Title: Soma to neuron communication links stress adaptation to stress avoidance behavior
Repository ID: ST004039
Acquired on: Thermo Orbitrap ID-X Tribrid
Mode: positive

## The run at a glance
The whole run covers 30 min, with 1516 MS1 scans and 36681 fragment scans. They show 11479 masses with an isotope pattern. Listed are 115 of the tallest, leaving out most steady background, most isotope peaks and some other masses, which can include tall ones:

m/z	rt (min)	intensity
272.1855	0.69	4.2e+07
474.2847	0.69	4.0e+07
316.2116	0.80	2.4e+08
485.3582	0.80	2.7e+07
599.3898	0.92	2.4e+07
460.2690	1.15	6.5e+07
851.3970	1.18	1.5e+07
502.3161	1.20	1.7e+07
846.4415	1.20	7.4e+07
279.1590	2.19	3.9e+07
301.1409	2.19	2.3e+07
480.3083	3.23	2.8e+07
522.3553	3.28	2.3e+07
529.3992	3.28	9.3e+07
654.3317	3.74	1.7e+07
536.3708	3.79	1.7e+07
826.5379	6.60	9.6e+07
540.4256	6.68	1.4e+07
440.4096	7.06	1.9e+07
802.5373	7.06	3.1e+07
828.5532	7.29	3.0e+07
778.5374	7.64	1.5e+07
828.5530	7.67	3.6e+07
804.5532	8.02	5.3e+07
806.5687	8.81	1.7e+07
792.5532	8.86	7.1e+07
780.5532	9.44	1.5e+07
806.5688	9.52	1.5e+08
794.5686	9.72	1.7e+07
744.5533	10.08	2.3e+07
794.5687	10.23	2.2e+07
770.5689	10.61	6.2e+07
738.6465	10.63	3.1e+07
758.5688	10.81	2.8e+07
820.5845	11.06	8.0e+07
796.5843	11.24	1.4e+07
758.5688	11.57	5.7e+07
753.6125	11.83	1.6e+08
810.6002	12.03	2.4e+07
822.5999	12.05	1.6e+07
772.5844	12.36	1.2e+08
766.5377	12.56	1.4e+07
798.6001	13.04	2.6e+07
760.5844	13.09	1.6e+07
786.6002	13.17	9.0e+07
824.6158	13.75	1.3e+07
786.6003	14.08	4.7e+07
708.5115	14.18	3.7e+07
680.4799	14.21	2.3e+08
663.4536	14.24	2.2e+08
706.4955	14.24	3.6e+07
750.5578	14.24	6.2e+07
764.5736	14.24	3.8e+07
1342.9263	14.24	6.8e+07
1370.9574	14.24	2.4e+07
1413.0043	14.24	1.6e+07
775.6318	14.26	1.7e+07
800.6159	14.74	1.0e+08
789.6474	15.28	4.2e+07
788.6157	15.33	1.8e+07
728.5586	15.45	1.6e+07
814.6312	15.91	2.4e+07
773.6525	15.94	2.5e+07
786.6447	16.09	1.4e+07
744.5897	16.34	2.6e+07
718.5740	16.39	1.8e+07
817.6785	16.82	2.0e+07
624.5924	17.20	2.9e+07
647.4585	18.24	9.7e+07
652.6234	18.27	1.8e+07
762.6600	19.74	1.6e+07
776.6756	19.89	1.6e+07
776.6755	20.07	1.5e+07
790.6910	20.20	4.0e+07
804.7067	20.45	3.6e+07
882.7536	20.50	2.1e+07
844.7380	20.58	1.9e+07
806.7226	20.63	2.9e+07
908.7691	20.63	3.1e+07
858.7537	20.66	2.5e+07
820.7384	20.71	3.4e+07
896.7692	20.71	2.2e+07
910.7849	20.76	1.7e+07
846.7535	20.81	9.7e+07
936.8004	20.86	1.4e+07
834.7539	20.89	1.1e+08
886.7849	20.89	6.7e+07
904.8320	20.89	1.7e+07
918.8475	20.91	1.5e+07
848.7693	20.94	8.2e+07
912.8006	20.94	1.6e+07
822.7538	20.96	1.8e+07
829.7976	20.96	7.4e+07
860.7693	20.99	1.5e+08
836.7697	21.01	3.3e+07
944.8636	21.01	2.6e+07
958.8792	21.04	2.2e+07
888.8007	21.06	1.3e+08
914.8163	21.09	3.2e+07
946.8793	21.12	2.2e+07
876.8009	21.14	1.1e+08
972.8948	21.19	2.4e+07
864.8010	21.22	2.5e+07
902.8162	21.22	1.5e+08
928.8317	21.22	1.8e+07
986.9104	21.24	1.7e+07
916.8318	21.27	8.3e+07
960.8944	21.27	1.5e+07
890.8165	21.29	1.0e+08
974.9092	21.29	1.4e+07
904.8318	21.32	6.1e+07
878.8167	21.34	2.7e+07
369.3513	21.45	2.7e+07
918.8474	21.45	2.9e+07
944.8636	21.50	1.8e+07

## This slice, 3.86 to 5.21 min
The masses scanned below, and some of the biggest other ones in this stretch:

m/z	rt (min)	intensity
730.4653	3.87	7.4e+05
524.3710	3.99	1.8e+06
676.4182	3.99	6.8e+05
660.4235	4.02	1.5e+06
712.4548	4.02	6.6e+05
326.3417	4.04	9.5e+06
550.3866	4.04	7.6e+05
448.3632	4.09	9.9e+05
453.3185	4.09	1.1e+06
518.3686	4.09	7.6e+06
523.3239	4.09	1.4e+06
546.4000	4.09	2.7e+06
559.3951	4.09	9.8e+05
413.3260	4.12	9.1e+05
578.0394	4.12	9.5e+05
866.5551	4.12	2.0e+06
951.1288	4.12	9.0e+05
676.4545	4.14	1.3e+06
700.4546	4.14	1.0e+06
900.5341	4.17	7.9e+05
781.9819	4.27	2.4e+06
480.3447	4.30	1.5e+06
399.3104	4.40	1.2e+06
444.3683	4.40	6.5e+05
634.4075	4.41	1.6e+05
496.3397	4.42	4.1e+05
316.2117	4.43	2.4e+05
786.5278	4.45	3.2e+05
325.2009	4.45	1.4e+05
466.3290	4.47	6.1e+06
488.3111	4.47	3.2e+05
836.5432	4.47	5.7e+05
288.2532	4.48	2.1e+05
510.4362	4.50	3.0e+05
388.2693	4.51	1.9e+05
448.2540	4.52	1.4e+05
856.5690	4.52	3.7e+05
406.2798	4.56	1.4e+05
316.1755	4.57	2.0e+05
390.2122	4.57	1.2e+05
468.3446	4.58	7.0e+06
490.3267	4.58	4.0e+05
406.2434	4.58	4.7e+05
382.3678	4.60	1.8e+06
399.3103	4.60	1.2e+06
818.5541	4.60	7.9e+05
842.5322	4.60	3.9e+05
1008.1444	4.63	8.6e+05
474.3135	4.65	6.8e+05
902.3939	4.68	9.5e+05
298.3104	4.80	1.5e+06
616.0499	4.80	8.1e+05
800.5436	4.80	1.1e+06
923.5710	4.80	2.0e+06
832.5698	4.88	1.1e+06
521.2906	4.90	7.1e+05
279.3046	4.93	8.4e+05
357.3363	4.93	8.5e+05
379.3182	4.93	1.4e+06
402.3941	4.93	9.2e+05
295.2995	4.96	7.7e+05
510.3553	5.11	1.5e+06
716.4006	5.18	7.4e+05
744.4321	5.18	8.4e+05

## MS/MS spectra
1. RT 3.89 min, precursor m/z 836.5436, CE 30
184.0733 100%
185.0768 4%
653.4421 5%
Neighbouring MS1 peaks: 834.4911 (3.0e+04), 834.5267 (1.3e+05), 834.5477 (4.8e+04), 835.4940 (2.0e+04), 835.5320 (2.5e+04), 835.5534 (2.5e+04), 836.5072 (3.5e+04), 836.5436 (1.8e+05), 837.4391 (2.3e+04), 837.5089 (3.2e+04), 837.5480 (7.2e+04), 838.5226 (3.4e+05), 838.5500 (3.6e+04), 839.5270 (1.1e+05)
C46H79NO10P+; most likely C46H78NO10P as [M+H]+. No structure assigned. Class: Glycerophospholipids.
Fragment ions:
  184.0733 C5H15NO4P+

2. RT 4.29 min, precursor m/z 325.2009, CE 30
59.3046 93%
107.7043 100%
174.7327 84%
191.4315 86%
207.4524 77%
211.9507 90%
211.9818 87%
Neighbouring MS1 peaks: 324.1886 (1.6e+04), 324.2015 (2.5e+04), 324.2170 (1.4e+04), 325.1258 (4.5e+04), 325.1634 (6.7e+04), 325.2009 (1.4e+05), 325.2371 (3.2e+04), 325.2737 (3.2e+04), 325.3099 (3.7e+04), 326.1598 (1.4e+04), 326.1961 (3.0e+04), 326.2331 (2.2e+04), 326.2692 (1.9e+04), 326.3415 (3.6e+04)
Ion formula probably C18H29O5+. Possibly formed in the source. Some main peaks are unassigned, so the spectrum may be mixed. The spectrum may be mixed.

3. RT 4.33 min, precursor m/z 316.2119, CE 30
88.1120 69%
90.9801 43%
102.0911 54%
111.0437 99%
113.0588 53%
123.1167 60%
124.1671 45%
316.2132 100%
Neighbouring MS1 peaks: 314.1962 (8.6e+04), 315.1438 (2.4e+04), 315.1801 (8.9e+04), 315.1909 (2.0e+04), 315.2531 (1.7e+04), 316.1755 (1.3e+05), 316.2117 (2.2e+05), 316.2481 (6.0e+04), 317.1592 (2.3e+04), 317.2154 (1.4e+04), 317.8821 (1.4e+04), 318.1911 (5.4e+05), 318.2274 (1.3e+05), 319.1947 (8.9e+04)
Ion formula probably C16H30NO5+.
Fragment ions:
  316.2132 C16H30NO5+ (precursor)
  123.1167 C9H15+
  113.0588 C6H9O2+
  111.0437 C6H7O2+
  102.0911 C5H12NO+
  88.1120 C5H14N+

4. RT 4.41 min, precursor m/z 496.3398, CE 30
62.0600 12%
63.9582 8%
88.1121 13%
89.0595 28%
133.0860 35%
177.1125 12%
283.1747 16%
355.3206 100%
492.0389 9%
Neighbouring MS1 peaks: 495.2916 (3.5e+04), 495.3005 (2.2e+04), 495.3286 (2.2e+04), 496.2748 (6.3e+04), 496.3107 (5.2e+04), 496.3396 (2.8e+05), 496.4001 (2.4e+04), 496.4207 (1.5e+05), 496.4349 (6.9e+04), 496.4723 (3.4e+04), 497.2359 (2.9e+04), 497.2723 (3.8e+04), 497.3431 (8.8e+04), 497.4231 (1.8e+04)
Ion formula C24H51NO7P+; adduct and structure open.
Fragment ions:
  355.3206 C22H43O3+
  88.1121 C5H14N+
  62.0600 C2H8NO+

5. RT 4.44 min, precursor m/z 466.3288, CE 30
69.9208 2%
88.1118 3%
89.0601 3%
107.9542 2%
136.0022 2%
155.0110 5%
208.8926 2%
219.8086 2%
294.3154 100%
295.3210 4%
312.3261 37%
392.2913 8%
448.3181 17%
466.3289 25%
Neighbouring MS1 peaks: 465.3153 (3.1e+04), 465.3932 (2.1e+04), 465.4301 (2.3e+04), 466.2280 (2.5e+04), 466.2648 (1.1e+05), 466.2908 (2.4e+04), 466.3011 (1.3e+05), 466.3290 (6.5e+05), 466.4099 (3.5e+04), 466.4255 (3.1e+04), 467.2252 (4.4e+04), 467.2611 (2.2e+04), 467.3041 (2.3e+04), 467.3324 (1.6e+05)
C23H49NO6P+; most likely C23H48NO6P as [M+H]+. No structure assigned. Class: Glycerophospholipids.
Fragment ions:
  466.3289 C23H49NO6P+ (precursor)
  448.3181 C23H47NO5P+
  392.2913 C20H43NO4P+
  312.3261 C20H42NO+
  294.3154 C20H40N+
  155.0110 C3H8O5P+

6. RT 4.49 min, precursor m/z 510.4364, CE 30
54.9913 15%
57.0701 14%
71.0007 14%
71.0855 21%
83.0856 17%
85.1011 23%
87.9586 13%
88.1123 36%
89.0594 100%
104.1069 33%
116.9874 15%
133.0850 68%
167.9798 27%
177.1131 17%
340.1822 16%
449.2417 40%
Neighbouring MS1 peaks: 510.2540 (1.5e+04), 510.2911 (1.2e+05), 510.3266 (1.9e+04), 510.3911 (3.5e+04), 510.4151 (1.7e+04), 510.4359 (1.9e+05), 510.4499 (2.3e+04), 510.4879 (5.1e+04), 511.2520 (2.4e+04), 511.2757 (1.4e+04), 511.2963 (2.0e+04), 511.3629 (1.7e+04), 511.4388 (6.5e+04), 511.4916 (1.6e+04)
Ion formula C27H60NO7+; adduct and structure open. Class: Organooxygen compounds.
Fragment ions:
  85.1011 C6H13+
  83.0856 C6H11+
  71.0855 C5H11+
  57.0701 C4H9+

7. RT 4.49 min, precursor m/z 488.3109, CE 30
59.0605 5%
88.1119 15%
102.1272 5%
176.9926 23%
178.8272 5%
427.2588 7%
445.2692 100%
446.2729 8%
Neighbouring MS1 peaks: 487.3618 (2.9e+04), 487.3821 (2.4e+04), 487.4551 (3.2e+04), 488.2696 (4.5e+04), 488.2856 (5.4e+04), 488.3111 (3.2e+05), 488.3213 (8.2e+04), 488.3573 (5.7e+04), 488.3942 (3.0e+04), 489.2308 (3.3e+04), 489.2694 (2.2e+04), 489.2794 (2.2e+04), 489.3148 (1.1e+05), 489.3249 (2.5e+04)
Elutes with scan 5, and together they fit one molecule, C23H48NO6P, as [M+H]+ there and [M+Na]+ here. Likely the lipid LPE O-18:1 (C23H48NO6P, [M+Na]+).
Fragment ions:
  445.2692 C21H43NaO6P+
  427.2588 C21H41NaO5P+
  176.9926 C3H7NaO5P+
  102.1272 C6H16N+
  88.1119 C5H14N+

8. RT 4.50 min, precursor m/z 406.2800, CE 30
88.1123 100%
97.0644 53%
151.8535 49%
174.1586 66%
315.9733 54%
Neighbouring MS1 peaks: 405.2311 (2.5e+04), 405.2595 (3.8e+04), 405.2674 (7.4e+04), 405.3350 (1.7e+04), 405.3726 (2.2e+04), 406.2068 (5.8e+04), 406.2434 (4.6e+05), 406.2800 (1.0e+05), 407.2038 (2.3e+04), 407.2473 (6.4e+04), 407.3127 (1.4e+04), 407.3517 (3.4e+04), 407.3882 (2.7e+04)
Ion formula probably C20H40NO7+. A better scan would help confirm this. Some main peaks are unassigned, so the spectrum may be mixed. The spectrum may be mixed.

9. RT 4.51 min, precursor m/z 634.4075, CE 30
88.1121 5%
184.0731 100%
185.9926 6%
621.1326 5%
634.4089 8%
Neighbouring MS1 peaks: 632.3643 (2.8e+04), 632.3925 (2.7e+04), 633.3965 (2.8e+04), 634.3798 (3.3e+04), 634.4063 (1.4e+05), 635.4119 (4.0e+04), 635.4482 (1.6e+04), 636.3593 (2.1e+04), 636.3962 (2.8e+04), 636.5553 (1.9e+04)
Likely the lipid PS 26:0 (C32H62NO10P, [M+H-H2O]+).
Fragment ions:
  634.4089 C32H61NO9P+ (precursor)
  184.0731 C5H15NO4P+
  88.1121 C5H14N+

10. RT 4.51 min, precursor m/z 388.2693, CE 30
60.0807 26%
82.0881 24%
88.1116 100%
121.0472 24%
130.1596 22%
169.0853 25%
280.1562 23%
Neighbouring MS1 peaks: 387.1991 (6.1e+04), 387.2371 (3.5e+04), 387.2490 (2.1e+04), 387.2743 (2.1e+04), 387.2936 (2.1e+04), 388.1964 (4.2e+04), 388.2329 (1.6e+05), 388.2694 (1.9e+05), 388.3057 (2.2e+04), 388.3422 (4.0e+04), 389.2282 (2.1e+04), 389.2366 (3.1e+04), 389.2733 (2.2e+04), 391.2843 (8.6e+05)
Ion formula probably C20H38NO6+. A better scan would help confirm this. The spectrum may be mixed.
Fragment ions:
  169.0853 C9H13O3+
  130.1596 C8H20N+
  88.1116 C5H14N+
  60.0807 C3H10N+

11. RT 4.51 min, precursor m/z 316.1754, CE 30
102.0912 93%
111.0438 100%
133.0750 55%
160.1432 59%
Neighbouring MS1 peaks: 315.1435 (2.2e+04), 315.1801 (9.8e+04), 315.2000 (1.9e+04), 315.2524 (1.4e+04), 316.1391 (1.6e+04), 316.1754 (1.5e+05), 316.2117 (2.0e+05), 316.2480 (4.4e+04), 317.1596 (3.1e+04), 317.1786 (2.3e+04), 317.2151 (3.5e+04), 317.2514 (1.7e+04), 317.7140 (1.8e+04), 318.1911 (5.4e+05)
Ion formula probably C15H26NO6+. A better scan would help confirm this. The spectrum may be mixed.
Fragment ions:
  111.0438 C6H7O2+
  102.0912 C5H12NO+

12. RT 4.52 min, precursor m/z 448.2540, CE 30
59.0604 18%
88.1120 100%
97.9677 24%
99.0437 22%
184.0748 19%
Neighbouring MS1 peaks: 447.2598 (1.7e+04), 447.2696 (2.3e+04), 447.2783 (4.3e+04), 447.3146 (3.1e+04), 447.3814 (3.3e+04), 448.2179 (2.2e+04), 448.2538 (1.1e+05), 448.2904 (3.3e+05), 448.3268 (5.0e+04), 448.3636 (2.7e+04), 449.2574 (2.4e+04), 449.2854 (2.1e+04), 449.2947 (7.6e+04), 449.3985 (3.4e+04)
Small ions: 99.0437 C5H7O2+, 88.1120 C5H14N+, 59.0604 C2H7N2+. No formula scored well. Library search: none. The spectrum may be mixed.

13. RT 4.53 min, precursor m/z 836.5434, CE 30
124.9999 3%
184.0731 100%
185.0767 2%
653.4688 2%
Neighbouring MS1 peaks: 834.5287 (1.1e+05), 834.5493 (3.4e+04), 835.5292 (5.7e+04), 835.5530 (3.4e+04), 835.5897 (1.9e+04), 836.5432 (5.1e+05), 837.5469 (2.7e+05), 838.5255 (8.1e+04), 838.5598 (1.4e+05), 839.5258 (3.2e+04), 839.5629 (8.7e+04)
[M+H]+ of C46H78NO10P; a weak lead is CCCc1oc(CCCCCCCCC(=O)OCC(COP(=O)([O-])OCC[N+](C)(C)C)OC(=O)CCCC=CCC=CCC=CCC=CCCCCCO)c(C)c1C or something close to it. Class: Glycerophospholipids.
Fragment ions:
  184.0731 C5H15NO4P+

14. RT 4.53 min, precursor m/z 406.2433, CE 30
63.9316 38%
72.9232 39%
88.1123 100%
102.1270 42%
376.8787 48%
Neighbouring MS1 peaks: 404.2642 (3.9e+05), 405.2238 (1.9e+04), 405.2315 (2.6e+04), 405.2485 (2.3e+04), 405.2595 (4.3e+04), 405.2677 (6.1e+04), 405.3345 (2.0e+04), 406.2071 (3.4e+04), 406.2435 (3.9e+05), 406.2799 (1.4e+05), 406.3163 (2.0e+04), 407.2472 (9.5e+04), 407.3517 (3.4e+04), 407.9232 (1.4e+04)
Ion formula probably C19H36NO8+. A better scan would help confirm this.
Fragment ions:
  102.1270 C6H16N+
  88.1123 C5H14N+

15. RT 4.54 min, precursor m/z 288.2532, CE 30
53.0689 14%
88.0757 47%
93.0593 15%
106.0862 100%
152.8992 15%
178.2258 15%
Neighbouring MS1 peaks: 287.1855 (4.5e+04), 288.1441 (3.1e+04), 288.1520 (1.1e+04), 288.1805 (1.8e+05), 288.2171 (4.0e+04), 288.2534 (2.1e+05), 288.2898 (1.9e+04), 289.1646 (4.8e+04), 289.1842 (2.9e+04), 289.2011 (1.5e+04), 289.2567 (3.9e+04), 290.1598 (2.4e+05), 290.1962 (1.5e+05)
[M+H]+ of C16H33NO3; a weak lead is Lauryl diethanolamide, CCCCCCCCCCCC(=O)N(CCO)CCO or something close to it. The spectrum may be mixed.
Fragment ions:
  106.0862 C4H12NO2+
  88.0757 C4H10NO+

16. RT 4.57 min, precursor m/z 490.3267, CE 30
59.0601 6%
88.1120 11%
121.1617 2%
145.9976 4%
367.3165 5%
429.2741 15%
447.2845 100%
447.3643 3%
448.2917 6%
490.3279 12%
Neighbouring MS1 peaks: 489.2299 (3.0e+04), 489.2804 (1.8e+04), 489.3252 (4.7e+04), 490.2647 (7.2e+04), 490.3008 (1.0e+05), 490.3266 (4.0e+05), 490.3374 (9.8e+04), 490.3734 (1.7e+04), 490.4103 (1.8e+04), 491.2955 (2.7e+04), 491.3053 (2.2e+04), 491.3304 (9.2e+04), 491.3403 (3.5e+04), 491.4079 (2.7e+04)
Likely the lipid LPE O-18:0 (C23H50NO6P, [M+Na]+).
Fragment ions:
  490.3279 C23H50NNaO6P+ (precursor)
  447.2845 C21H45NaO6P+
  429.2741 C21H43NaO5P+
  145.9976 C2H6NNaO3P+
  88.1120 C5H14N+

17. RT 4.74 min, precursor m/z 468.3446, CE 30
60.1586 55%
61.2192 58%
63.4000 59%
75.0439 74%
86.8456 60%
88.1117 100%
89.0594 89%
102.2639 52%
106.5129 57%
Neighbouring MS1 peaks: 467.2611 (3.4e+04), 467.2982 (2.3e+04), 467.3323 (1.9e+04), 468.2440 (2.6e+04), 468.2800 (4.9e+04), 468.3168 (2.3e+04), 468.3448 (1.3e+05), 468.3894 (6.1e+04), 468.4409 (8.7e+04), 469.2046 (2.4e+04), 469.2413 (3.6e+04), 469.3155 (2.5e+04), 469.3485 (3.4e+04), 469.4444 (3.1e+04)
Elutes with scan 16, and together they fit one molecule, C23H50NO6P, as [M+Na]+ there and [M+H]+ here. That would make the ion C23H51NO6P+.

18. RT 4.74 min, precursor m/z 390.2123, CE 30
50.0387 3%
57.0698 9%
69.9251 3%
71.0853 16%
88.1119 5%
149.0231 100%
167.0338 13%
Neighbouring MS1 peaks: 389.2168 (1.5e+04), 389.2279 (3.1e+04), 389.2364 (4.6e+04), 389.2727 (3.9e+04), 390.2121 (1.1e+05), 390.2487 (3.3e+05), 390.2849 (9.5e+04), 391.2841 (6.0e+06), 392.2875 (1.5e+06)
Small ions: 71.0853 C5H11+, 57.0698 C4H9+. No formula scored well. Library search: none. The spectrum may be mixed.

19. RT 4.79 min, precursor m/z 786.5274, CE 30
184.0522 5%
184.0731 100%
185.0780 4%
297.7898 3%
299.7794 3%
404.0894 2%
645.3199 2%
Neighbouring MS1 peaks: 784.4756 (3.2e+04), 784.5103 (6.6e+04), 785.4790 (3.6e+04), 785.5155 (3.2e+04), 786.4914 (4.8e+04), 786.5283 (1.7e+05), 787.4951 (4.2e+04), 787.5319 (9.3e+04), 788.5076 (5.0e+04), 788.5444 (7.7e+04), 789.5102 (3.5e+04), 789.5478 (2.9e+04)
Ion formula probably C42H77NO10P+.
Fragment ions:
  184.0731 C5H15NO4P+

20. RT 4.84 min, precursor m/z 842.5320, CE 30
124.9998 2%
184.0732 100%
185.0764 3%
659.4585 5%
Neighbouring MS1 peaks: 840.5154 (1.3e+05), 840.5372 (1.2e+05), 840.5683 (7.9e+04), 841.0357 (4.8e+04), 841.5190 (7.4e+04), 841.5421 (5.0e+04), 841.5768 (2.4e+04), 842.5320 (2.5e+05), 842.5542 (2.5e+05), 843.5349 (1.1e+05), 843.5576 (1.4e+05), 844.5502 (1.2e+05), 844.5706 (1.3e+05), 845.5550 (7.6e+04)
Ion formula probably C46H78NNaO9P+. Another ion of the same compound would help confirm this. The spectrum may be mixed.
Fragment ions:
  659.4585 C43H64O3P+

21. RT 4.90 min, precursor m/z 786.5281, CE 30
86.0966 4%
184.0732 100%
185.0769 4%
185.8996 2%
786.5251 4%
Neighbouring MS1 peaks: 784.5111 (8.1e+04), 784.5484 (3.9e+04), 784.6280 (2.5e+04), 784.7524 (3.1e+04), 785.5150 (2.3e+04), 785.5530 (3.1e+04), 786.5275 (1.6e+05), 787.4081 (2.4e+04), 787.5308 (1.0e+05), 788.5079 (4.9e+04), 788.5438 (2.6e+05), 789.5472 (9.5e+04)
Ion formula probably C42H77NO10P+. Class: Glycerophospholipids.
Fragment ions:
  786.5251 C42H77NO10P+ (precursor)
  184.0732 C5H15NO4P+

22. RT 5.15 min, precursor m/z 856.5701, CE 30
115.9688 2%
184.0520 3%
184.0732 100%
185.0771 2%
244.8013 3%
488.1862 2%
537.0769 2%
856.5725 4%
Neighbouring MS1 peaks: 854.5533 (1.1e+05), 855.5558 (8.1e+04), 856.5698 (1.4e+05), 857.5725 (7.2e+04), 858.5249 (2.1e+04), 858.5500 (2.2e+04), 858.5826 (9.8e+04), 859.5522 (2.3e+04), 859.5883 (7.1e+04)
Ion formula probably C46H83NO11P+. A better scan would help confirm this.
Fragment ions:
  856.5725 C46H83NO11P+ (precursor)
  184.0732 C5H15NO4P+

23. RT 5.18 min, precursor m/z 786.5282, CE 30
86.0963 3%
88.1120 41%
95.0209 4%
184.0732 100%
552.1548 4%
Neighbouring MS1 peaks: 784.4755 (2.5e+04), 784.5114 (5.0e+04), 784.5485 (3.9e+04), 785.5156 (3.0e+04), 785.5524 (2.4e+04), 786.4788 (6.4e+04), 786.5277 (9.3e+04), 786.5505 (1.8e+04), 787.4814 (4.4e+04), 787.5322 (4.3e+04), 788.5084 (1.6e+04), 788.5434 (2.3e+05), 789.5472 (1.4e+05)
Ion formula C42H77NO10P+; adduct and structure open.
Fragment ions:
  184.0732 C5H15NO4P+
  88.1120 C5H14N+

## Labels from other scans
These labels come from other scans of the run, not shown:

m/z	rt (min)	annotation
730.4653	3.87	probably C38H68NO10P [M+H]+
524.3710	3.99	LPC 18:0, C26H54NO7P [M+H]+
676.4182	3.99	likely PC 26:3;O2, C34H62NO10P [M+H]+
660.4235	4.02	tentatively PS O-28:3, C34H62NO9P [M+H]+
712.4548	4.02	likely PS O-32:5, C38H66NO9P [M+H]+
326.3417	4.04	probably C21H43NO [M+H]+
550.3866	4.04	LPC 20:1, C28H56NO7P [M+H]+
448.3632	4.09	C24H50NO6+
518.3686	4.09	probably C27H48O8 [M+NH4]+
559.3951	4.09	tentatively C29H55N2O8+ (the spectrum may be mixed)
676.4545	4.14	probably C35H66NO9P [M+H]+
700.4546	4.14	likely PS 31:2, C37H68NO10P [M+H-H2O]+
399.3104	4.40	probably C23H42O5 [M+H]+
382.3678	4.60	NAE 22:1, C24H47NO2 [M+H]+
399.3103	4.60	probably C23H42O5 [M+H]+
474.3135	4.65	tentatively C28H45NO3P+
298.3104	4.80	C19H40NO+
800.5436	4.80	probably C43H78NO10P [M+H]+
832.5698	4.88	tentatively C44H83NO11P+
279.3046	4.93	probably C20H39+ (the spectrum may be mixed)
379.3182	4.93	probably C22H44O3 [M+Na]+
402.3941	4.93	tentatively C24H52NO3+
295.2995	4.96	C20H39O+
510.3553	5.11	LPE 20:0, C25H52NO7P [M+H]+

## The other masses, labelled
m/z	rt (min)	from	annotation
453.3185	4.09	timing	probably [M+Na]+ of the molecule that gives 448.3632 (C24H46O6)
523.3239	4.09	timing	probably [M+Na]+ of the molecule that gives 518.3686 (C27H48O8)
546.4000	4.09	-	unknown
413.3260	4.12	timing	probably [M+H-H2O]+ of the molecule that gives 448.3632 (C24H46O6)
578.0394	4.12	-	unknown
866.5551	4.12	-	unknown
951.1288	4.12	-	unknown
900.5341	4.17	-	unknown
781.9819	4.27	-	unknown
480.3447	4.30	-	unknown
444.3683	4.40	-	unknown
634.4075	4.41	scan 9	likely PS 26:0, C32H62NO10P [M+H-H2O]+
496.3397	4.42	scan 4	C24H51NO7P+
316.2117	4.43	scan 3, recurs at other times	tentatively C16H30NO5+ (perhaps background, or a peak's tail)
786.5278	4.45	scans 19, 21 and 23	tentatively C42H77NO10P+
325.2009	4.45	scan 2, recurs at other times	tentatively C18H29O5+ (the spectrum may be mixed) (perhaps background, or a peak's tail)
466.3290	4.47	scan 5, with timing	probably [M+H]+ of the molecule that gives 488.3111 (likely LPE O-18:1)
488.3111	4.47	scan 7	likely LPE O-18:1, C23H48NO6P [M+Na]+
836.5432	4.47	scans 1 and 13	tentatively CCCc1oc(CCCCCCCCC(=O)OCC(COP(=O)([O-])OCC[N+](C)(C)C)OC(=O)CCCC=CCC=CCC=CCC=CCCCCCO)c(C)c1C or an isomer, C46H78NO10P [M+H]+
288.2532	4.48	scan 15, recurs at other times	tentatively Lauryl diethanolamide or an isomer, C16H33NO3 [M+H]+ (the spectrum may be mixed), usually a lab contaminant (perhaps background, or a peak's tail)
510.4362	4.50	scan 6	C27H60NO7+
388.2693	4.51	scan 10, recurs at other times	tentatively C20H38NO6+ (the spectrum may be mixed) (perhaps background, or a peak's tail)
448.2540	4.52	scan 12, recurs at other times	unknown (perhaps background, or a peak's tail)
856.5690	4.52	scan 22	tentatively C46H83NO11P+
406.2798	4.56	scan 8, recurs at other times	tentatively C20H40NO7+ (the spectrum may be mixed) (perhaps background, or a peak's tail)
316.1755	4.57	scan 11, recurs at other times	tentatively C15H26NO6+ (the spectrum may be mixed) (perhaps background, or a peak's tail)
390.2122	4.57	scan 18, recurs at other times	unknown (perhaps background, or a peak's tail)
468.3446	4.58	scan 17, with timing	probably [M+H]+ of the molecule that gives 490.3267 (likely LPE O-18:0)
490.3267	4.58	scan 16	likely LPE O-18:0, C23H50NO6P [M+Na]+
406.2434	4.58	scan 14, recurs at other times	tentatively C19H36NO8+ (perhaps background, or a peak's tail)
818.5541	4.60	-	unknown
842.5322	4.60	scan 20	tentatively C46H78NNaO9P+ (the spectrum may be mixed)
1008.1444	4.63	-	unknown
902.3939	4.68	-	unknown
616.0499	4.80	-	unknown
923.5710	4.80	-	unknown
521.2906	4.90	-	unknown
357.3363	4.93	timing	probably [M+H]+ of the molecule that gives 379.3182 (C22H44O3)
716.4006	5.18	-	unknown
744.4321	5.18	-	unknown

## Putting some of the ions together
- At 4.09 min, 2 masses probably come from one molecule, C27H48O8: 518.3686 [M+NH4]+ and 523.3239 [M+Na]+.
- At 4.09 min, 3 masses probably come from one molecule, C24H46O6: 448.3632 [M+NH4]+, 453.3185 [M+Na]+ and 413.3260 [M+H-H2O]+.
- At 4.47 min, 2 masses probably come from one molecule, likely LPE O-18:1 (C23H48NO6P): 488.3111 [M+Na]+ and 466.3290 [M+H]+.
- At 4.58 min, 2 masses probably come from one molecule, likely LPE O-18:0 (C23H50NO6P): 490.3267 [M+Na]+ and 468.3446 [M+H]+.
- At 4.93 min, 2 masses probably come from one molecule, C22H44O3: 379.3182 [M+Na]+ and 357.3363 [M+H]+.